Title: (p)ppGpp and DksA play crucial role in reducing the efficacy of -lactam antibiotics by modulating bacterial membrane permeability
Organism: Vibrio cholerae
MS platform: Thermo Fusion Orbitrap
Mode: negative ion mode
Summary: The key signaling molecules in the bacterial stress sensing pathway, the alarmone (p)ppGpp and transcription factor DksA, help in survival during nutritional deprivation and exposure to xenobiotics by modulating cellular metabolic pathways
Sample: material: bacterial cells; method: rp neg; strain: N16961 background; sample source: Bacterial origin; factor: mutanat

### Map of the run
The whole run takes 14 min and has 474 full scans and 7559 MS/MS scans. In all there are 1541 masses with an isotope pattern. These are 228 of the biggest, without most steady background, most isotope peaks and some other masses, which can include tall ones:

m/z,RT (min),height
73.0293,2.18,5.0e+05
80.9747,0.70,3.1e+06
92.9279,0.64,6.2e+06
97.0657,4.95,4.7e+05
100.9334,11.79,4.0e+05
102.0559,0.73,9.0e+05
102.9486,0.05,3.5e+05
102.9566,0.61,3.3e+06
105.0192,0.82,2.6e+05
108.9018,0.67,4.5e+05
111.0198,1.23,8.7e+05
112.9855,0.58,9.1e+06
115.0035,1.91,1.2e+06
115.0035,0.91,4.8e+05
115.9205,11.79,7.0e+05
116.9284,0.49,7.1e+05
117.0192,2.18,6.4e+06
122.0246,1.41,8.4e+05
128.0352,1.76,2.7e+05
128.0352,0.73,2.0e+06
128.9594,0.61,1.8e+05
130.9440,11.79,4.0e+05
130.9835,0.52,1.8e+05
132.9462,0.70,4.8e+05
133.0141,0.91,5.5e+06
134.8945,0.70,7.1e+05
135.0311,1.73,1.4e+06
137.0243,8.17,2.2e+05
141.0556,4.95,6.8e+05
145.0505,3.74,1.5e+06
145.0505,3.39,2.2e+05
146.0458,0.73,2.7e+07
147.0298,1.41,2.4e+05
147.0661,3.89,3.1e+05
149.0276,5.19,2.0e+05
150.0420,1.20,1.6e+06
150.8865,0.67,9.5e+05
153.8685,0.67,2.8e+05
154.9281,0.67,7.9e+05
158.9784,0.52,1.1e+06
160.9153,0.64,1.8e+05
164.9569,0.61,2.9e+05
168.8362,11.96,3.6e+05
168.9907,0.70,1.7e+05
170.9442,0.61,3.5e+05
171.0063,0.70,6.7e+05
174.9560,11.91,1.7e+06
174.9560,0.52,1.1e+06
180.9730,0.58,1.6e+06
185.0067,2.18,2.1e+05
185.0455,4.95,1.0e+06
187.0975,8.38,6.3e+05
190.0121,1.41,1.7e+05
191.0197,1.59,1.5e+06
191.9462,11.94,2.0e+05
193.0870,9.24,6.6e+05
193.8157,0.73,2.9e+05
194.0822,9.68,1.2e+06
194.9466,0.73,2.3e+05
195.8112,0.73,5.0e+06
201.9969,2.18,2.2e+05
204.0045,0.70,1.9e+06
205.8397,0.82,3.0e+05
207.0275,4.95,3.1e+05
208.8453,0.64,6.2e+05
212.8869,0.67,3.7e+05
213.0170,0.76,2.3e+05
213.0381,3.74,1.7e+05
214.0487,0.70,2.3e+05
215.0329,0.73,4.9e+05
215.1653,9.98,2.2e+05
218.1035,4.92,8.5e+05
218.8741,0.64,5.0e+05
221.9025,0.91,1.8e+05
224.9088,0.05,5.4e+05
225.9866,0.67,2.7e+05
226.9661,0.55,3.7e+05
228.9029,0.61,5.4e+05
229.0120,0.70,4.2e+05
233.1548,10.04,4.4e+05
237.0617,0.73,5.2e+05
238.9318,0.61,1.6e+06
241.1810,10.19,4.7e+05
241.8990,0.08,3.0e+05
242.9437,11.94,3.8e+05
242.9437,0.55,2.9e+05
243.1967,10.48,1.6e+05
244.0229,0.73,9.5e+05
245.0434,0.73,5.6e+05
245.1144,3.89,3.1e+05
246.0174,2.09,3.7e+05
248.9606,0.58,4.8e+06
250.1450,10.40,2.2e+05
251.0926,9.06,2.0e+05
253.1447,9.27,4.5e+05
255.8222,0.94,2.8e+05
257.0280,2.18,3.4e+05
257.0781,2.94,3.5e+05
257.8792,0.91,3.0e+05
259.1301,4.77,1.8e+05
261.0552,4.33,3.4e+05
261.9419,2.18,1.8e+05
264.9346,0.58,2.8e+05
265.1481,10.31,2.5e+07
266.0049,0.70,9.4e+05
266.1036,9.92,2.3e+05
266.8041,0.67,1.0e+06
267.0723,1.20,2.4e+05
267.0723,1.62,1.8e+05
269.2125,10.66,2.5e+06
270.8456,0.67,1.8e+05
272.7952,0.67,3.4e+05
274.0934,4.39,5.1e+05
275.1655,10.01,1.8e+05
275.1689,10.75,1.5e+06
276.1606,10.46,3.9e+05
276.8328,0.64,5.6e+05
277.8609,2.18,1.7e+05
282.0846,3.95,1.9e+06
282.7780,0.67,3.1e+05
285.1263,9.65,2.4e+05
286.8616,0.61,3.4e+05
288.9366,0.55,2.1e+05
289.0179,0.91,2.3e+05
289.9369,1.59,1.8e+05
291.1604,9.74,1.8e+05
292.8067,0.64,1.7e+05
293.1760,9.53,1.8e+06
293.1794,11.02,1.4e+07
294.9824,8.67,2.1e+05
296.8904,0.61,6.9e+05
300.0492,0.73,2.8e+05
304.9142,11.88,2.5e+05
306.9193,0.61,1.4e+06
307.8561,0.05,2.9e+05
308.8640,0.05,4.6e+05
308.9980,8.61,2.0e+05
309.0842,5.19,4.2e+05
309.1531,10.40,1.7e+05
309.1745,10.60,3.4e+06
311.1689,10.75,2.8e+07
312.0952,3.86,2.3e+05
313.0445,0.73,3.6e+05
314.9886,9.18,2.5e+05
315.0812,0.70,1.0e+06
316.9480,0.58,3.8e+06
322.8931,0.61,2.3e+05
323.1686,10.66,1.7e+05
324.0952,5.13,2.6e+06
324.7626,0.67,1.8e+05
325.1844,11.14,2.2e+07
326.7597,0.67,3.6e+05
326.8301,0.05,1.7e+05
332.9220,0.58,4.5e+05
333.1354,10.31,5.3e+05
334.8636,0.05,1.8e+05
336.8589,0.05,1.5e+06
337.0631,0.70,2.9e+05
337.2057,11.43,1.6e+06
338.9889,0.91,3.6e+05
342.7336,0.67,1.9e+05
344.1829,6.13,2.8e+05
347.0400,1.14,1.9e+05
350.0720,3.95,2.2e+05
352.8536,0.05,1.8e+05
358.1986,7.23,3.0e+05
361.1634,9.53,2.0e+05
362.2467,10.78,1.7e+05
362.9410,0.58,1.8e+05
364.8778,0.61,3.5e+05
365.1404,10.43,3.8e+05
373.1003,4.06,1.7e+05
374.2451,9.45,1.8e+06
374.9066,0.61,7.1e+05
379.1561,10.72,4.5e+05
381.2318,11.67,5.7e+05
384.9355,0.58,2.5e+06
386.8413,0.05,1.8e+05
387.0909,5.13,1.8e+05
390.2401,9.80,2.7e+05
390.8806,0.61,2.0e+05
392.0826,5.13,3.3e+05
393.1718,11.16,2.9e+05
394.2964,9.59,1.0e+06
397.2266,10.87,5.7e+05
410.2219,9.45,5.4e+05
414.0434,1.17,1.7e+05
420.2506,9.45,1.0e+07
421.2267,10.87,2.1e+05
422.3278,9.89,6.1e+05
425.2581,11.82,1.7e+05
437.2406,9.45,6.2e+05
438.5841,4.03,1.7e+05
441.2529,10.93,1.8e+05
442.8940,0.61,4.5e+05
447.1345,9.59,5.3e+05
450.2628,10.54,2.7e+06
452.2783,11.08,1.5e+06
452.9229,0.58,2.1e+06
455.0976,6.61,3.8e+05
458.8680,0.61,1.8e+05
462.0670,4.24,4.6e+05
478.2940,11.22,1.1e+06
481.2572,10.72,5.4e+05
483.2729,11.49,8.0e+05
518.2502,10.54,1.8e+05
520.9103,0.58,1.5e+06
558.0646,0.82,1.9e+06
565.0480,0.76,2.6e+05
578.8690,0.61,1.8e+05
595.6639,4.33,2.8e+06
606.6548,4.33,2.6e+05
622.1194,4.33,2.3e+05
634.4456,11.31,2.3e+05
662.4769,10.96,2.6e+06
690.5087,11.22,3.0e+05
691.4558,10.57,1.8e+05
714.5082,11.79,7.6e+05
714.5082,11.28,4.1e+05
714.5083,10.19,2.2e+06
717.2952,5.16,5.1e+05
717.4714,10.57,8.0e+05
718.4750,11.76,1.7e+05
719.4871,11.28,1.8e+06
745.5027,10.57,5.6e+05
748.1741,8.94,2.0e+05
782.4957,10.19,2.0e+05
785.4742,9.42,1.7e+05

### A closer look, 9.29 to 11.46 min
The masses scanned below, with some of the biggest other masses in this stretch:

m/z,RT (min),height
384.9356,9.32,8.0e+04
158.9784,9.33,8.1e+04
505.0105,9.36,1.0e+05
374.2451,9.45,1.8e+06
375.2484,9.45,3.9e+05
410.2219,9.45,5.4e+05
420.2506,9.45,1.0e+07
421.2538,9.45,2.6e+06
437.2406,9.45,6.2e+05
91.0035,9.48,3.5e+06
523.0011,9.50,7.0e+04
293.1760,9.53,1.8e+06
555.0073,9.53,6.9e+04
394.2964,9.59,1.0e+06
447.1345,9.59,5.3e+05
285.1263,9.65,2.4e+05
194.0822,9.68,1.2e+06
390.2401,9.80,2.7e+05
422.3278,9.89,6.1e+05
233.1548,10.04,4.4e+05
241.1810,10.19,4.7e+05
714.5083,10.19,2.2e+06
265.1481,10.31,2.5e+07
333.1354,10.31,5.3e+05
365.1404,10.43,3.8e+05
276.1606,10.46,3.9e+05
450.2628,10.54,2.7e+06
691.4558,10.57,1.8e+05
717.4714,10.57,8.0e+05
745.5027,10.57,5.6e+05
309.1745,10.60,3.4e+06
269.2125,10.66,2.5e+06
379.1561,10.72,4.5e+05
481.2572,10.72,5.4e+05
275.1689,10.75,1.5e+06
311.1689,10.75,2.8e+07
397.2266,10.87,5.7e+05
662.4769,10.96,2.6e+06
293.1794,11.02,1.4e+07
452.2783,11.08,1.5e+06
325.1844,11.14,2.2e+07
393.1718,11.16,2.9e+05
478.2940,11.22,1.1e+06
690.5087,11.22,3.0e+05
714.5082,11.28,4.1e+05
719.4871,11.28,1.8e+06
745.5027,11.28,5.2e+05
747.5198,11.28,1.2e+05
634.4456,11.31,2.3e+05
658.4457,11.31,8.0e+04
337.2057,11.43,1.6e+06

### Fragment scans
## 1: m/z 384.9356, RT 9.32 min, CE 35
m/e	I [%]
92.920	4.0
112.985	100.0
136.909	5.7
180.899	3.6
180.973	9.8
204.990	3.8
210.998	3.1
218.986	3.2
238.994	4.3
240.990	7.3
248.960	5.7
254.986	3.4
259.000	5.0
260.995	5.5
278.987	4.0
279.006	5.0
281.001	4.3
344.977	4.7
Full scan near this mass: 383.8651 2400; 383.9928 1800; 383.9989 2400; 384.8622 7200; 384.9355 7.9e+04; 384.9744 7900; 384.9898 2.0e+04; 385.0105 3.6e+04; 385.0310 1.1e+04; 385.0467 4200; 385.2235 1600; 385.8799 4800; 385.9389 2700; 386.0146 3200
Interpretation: Reads as salt cluster ion (C6O6F9Na2-). The spectrum may be mixed.

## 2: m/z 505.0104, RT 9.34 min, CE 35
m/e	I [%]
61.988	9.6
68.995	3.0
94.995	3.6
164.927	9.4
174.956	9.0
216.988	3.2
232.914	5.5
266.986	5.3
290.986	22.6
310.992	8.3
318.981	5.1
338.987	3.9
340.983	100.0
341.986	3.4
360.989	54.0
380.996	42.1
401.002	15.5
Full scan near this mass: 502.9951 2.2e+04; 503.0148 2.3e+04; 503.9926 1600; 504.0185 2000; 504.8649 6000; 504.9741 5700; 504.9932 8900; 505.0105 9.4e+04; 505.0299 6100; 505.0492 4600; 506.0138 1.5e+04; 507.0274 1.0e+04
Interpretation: Reads as inorganic or metal-containing ion.

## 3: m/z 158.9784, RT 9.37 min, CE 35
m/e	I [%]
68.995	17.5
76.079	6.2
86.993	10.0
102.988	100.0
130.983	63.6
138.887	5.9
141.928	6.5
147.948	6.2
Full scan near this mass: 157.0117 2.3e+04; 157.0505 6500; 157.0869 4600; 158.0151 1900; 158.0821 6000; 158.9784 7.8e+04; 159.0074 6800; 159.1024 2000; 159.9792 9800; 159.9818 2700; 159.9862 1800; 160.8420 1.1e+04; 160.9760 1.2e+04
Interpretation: Reads as magnesium adduct ion (MgC3H3O6-).

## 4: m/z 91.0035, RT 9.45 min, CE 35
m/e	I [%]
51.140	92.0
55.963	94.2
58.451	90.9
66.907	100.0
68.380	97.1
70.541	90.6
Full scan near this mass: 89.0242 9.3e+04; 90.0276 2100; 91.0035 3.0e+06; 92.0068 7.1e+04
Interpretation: Reads as inorganic or metal-containing ion. This scan alone may not settle the call.

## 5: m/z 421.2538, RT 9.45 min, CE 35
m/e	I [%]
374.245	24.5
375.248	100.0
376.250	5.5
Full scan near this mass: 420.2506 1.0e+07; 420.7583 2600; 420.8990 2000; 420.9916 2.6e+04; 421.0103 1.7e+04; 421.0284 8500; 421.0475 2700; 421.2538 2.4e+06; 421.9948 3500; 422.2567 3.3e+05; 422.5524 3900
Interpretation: Ion formula C22H34N3O5-; adduct and structure open. The selected precursor is its M+1 isotope peak.

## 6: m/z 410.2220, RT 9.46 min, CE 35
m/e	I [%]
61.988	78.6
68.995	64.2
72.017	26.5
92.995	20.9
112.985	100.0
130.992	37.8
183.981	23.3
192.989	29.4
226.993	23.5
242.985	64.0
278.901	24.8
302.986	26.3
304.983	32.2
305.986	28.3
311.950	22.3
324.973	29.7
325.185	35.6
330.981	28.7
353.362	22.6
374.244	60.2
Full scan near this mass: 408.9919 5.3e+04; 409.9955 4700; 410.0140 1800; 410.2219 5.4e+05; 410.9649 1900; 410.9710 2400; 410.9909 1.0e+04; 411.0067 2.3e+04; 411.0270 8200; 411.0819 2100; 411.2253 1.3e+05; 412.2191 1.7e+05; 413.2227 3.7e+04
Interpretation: Best ion formula, uncertain: C21H33ClN3O3-. Another ion of the same compound would help confirm this. Much of the strong signal is not assigned to this ion.

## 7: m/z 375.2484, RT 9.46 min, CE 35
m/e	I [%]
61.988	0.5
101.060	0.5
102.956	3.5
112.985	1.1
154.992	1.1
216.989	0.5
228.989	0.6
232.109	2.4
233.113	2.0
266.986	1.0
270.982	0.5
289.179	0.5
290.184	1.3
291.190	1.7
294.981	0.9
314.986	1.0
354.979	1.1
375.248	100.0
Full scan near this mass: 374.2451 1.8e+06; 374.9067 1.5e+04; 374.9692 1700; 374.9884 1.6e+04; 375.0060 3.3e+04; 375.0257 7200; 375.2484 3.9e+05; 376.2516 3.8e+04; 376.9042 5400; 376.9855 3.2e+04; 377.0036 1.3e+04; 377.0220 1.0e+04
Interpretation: Best ion formula, uncertain: C21H32N3O3-. The selected precursor is its M+1 isotope peak.

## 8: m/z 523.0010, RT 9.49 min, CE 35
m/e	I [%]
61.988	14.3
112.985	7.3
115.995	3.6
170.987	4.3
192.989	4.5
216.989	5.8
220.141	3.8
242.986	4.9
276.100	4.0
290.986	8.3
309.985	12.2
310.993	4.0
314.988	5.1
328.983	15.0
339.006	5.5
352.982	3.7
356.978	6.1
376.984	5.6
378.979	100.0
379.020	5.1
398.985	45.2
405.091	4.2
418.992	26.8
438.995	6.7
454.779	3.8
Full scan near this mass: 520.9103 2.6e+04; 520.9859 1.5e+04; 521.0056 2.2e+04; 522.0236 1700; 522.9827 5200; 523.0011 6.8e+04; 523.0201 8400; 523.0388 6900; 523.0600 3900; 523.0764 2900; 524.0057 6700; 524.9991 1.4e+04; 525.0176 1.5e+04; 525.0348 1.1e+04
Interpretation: Reads as inorganic or metal-containing ion.

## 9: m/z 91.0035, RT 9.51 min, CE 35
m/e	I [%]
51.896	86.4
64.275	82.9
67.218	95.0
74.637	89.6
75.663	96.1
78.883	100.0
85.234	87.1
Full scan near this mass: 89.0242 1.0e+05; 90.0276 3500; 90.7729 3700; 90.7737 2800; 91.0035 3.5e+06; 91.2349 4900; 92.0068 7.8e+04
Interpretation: Reads as inorganic or metal-containing ion. This scan alone may not settle the call.

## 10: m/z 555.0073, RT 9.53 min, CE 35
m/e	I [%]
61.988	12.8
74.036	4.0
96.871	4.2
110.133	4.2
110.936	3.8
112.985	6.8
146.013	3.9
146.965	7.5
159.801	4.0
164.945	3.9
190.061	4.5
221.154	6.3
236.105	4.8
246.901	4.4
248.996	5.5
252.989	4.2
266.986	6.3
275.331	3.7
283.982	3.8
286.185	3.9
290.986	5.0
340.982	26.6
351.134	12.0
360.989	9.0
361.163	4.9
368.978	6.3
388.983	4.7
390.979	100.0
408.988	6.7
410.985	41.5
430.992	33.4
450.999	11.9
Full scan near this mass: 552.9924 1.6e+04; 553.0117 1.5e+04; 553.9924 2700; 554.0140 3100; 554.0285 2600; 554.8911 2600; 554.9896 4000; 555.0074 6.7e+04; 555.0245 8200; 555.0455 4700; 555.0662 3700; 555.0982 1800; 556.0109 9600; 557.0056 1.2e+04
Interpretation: Reads as inorganic or metal-containing ion.

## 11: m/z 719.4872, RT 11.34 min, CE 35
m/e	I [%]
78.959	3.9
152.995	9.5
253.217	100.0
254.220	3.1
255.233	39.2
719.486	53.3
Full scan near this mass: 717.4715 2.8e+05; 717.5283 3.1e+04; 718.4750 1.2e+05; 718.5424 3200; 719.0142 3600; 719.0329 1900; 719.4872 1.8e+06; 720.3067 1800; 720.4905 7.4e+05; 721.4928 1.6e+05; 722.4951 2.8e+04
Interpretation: Fragments are those of a phosphatidylglycerol (or its isomer BMP). Mass fits PG 16:0_16:1, C38H73O10P, as [M-H]-.
Fragment ions: 152.995 C3H6O5P-; 253.217 C16H29O2-; 255.233 C16H31O2-; 719.486 precursor

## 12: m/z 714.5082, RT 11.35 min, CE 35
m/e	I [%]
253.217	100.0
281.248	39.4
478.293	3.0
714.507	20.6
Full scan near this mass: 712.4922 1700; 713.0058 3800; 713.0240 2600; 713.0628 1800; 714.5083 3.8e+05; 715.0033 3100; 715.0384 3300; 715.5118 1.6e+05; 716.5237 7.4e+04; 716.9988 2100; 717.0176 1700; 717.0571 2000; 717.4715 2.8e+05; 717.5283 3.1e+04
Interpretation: Lipid: PE 16:1_18:1 (C39H74NO8P, [M-H]-). Double-bond positions are not determined.
Fragment ions: 253.217 C16H29O2-; 281.248 C18H33O2-; 714.507 precursor

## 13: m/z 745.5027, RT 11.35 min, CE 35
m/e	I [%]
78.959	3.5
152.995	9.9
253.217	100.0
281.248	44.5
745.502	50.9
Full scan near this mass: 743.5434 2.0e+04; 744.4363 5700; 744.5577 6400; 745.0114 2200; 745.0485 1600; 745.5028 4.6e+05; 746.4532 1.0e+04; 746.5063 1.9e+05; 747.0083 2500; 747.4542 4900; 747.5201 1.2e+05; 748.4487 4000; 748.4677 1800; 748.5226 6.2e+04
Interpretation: PG 16:1_18:1, C40H75O10P, [M-H]-; phosphatidylglycerol (or its isomer BMP) by its class-specific fragments.
Fragment ions: 152.995 C3H6O5P-; 253.217 C16H29O2-; 281.248 C18H33O2-; 745.502 precursor

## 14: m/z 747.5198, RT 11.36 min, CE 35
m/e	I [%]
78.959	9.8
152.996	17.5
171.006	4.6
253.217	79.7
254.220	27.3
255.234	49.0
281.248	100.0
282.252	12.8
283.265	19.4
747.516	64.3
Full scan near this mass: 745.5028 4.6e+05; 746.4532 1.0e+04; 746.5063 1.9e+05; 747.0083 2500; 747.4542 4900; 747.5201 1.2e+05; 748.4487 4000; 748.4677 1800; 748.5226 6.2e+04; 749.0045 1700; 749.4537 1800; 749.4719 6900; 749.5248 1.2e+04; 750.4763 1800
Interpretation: PG 34:1, C40H77O10P, [M-H]-; phosphatidylglycerol (or its isomer BMP) by its class-specific fragments.
Fragment ions: 78.959 O3P-; 152.996 C3H6O5P-; 171.006 C3H8O6P-; 253.217 C16H29O2-; 255.234 C16H31O2-; 281.248 C18H33O2-; 747.516 precursor

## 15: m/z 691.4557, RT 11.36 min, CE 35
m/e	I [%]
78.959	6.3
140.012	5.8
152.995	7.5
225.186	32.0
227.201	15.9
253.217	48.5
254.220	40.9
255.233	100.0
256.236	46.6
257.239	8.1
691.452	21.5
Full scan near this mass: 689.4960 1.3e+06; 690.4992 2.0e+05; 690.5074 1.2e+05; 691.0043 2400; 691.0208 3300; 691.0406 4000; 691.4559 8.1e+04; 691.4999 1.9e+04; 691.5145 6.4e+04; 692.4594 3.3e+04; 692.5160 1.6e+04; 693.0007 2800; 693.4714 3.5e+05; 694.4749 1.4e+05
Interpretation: Ion formula C36H68O10P-; adduct and structure open.
Fragment ions: 78.959 O3P-; 152.995 C3H6O5P-; 225.186 C14H25O2-; 227.201 C14H27O2-; 253.217 C16H29O2-; 255.233 C16H31O2-; 691.452 precursor

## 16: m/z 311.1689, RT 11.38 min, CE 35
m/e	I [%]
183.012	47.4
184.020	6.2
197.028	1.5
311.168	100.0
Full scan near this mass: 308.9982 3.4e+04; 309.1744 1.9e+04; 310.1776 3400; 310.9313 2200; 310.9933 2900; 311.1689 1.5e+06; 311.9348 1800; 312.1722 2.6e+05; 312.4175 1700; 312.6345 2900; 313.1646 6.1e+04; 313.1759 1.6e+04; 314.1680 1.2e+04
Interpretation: Ion C17H27O3S-, likely [M-H]- of C17H28O3S; structure open.
Chance of each structure for C17H28O3S [M-H]-: 4-undecan-3-ylbenzenesulfonic acid, CCCCCCCCC(CC)c1ccc(S(=O)(=O)O)cc1 13%; 4-undecan-6-ylbenzenesulfonic acid, CCCCCC(CCCCC)c1ccc(S(=O)(=O)O)cc1 11%; C11-LAS, CCCCCCC(CCCC)c1ccc(S(=O)(=O)O)cc1 7%; 4-undecan-2-ylbenzenesulfonic acid, CCCCCCCCCC(C)c1ccc(S(=O)(=O)O)cc1 7%; not listed 62%
Fragment ions: 183.012 C8H7O3S-; 184.020 C8H8O3S-•; 311.168 precursor

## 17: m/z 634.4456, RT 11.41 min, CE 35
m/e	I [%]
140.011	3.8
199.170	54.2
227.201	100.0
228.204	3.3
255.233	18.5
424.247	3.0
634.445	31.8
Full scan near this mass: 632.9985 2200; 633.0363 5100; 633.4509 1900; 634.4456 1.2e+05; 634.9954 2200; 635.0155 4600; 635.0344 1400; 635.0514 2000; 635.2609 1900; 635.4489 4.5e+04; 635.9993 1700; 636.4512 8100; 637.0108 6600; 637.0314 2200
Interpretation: [M-H]- of PE 14:0_14:0, C33H66NO8P (rule-based lipid annotation).
Fragment ions: 199.170 C12H23O2-; 227.201 C14H27O2-; 255.233 C16H31O2-; 634.445 precursor

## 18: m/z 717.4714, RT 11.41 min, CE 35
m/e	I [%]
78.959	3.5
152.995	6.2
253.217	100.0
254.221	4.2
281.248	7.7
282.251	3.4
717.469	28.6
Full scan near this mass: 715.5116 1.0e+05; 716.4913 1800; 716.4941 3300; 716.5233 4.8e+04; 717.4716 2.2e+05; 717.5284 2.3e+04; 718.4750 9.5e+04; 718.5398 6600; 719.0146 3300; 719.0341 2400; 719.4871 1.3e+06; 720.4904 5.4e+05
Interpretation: Level 3: PG 16:1_16:1 | C38H71O10P | [M-H]-.
Fragment ions: 152.995 C3H6O5P-; 253.217 C16H29O2-; 281.248 C18H33O2-; 717.469 precursor

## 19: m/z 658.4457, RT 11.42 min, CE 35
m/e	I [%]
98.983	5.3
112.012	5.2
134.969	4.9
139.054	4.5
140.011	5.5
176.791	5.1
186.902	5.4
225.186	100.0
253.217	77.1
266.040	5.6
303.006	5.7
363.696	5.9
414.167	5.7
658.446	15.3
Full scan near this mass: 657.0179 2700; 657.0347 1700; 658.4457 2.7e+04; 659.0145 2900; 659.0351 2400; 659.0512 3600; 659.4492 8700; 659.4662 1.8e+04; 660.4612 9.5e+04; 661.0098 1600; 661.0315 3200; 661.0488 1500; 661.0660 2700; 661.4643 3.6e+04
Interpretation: Lipid: PE 14:1_16:1 (C35H66NO8P, [M-H]-).
Fragment ions: 139.054 C11H7-; 140.011 C2H7NO4P-; 225.186 C14H25O2-; 253.217 C16H29O2-; 658.446 precursor

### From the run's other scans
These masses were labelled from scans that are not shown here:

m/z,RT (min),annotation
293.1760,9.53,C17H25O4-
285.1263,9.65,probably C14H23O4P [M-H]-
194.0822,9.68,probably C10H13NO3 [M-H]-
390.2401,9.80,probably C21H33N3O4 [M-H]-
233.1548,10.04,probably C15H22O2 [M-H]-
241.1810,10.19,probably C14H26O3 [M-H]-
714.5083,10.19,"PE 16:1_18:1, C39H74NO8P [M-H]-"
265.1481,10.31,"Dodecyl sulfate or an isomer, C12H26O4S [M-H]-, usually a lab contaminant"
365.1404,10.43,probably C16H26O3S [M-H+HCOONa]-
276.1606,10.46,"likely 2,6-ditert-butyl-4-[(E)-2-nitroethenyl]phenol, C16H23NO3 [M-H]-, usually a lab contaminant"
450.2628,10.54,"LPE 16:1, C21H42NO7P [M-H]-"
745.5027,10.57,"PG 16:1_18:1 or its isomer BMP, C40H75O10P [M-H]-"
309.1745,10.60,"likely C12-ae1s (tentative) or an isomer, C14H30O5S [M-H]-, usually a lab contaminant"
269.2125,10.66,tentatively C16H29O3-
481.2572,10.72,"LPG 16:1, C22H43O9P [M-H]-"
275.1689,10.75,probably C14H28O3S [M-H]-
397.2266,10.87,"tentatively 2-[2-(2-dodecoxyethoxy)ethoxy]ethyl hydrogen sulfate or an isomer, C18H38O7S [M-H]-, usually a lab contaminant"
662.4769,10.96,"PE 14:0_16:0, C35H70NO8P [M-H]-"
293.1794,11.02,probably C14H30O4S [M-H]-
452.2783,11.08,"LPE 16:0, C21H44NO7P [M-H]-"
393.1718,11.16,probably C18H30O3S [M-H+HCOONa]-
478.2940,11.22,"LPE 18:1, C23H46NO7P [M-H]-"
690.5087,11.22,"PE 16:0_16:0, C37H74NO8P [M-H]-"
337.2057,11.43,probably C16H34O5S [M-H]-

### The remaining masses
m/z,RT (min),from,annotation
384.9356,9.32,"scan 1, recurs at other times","probably a salt cluster ion (perhaps background, or a peak's tail)"
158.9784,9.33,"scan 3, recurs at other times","probably a magnesium adduct ion (perhaps background, or a peak's tail)"
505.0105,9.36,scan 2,probably an inorganic or metal-containing ion
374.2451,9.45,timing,probably [M-H]- of the molecule that gives 410.2219 (tentatively C21H33N3O3)
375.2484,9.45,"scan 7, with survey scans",probably an isotope peak of 374.2451
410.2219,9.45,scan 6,"tentatively C21H33ClN3O3- (the spectrum may be mixed), which with 374.2451, 420.2506 and 437.2406 fits [M+Cl]- of C21H33N3O3"
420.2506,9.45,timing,probably [M+HCOO]- of the molecule that gives 410.2219 (tentatively C21H33N3O3)
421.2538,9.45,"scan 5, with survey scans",probably an isotope peak of 420.2506
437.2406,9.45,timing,probably [M+NO3]- of the molecule that gives 410.2219 (tentatively C21H33N3O3)
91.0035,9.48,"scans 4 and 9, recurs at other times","probably an inorganic or metal-containing ion (perhaps background, or a peak's tail)"
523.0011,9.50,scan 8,probably an inorganic or metal-containing ion
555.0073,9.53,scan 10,probably an inorganic or metal-containing ion
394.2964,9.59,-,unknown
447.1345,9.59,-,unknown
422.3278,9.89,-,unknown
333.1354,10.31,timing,"probably [M-H+HCOONa]- of the molecule that gives 265.1481 (Dodecyl sulfate or an isomer), usually a lab contaminant"
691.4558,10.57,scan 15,C36H68O10P-
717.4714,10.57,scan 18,"PG 16:1_16:1 or its isomer BMP, C38H71O10P [M-H]-"
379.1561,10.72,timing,probably [M-H+HCOONa]- of the molecule that gives 311.1689 (C17H28O3S)
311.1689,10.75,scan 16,probably C17H28O3S [M-H]-
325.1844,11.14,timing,probably [M-H]- of the molecule that gives 393.1718 (C18H30O3S)
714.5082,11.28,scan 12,"PE 16:1_18:1, C39H74NO8P [M-H]-"
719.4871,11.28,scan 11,"PG 16:0_16:1 or its isomer BMP, C38H73O10P [M-H]-"
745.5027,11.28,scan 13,"PG 16:1_18:1 or its isomer BMP, C40H75O10P [M-H]-"
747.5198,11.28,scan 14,"PG 34:1 or its isomer BMP, C40H77O10P [M-H]-"
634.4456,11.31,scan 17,"PE 14:0_14:0, C33H66NO8P [M-H]-"
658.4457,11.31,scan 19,"PE 14:1_16:1, C35H66NO8P [M-H]-"

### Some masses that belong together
- At 9.45 min, 4 masses probably come from one molecule, C21H33N3O3: 410.2219 [M+Cl]-, 374.2451 [M-H]-, 420.2506 [M+HCOO]- and 437.2406 [M+NO3]-.
- At 10.31 min, 2 masses probably come from one molecule, Dodecyl sulfate or an isomer (C12H26O4S), usually a lab contaminant: 265.1481 [M-H]- and 333.1354 [M-H+HCOONa]-.
- At 10.75 min, 2 masses probably come from one molecule, C17H28O3S: 311.1689 [M-H]- and 379.1561 [M-H+HCOONa]-.
- At 11.16 min, 2 masses probably come from one molecule, C18H30O3S: 393.1718 [M-H+HCOONa]- and 325.1844 [M-H]-.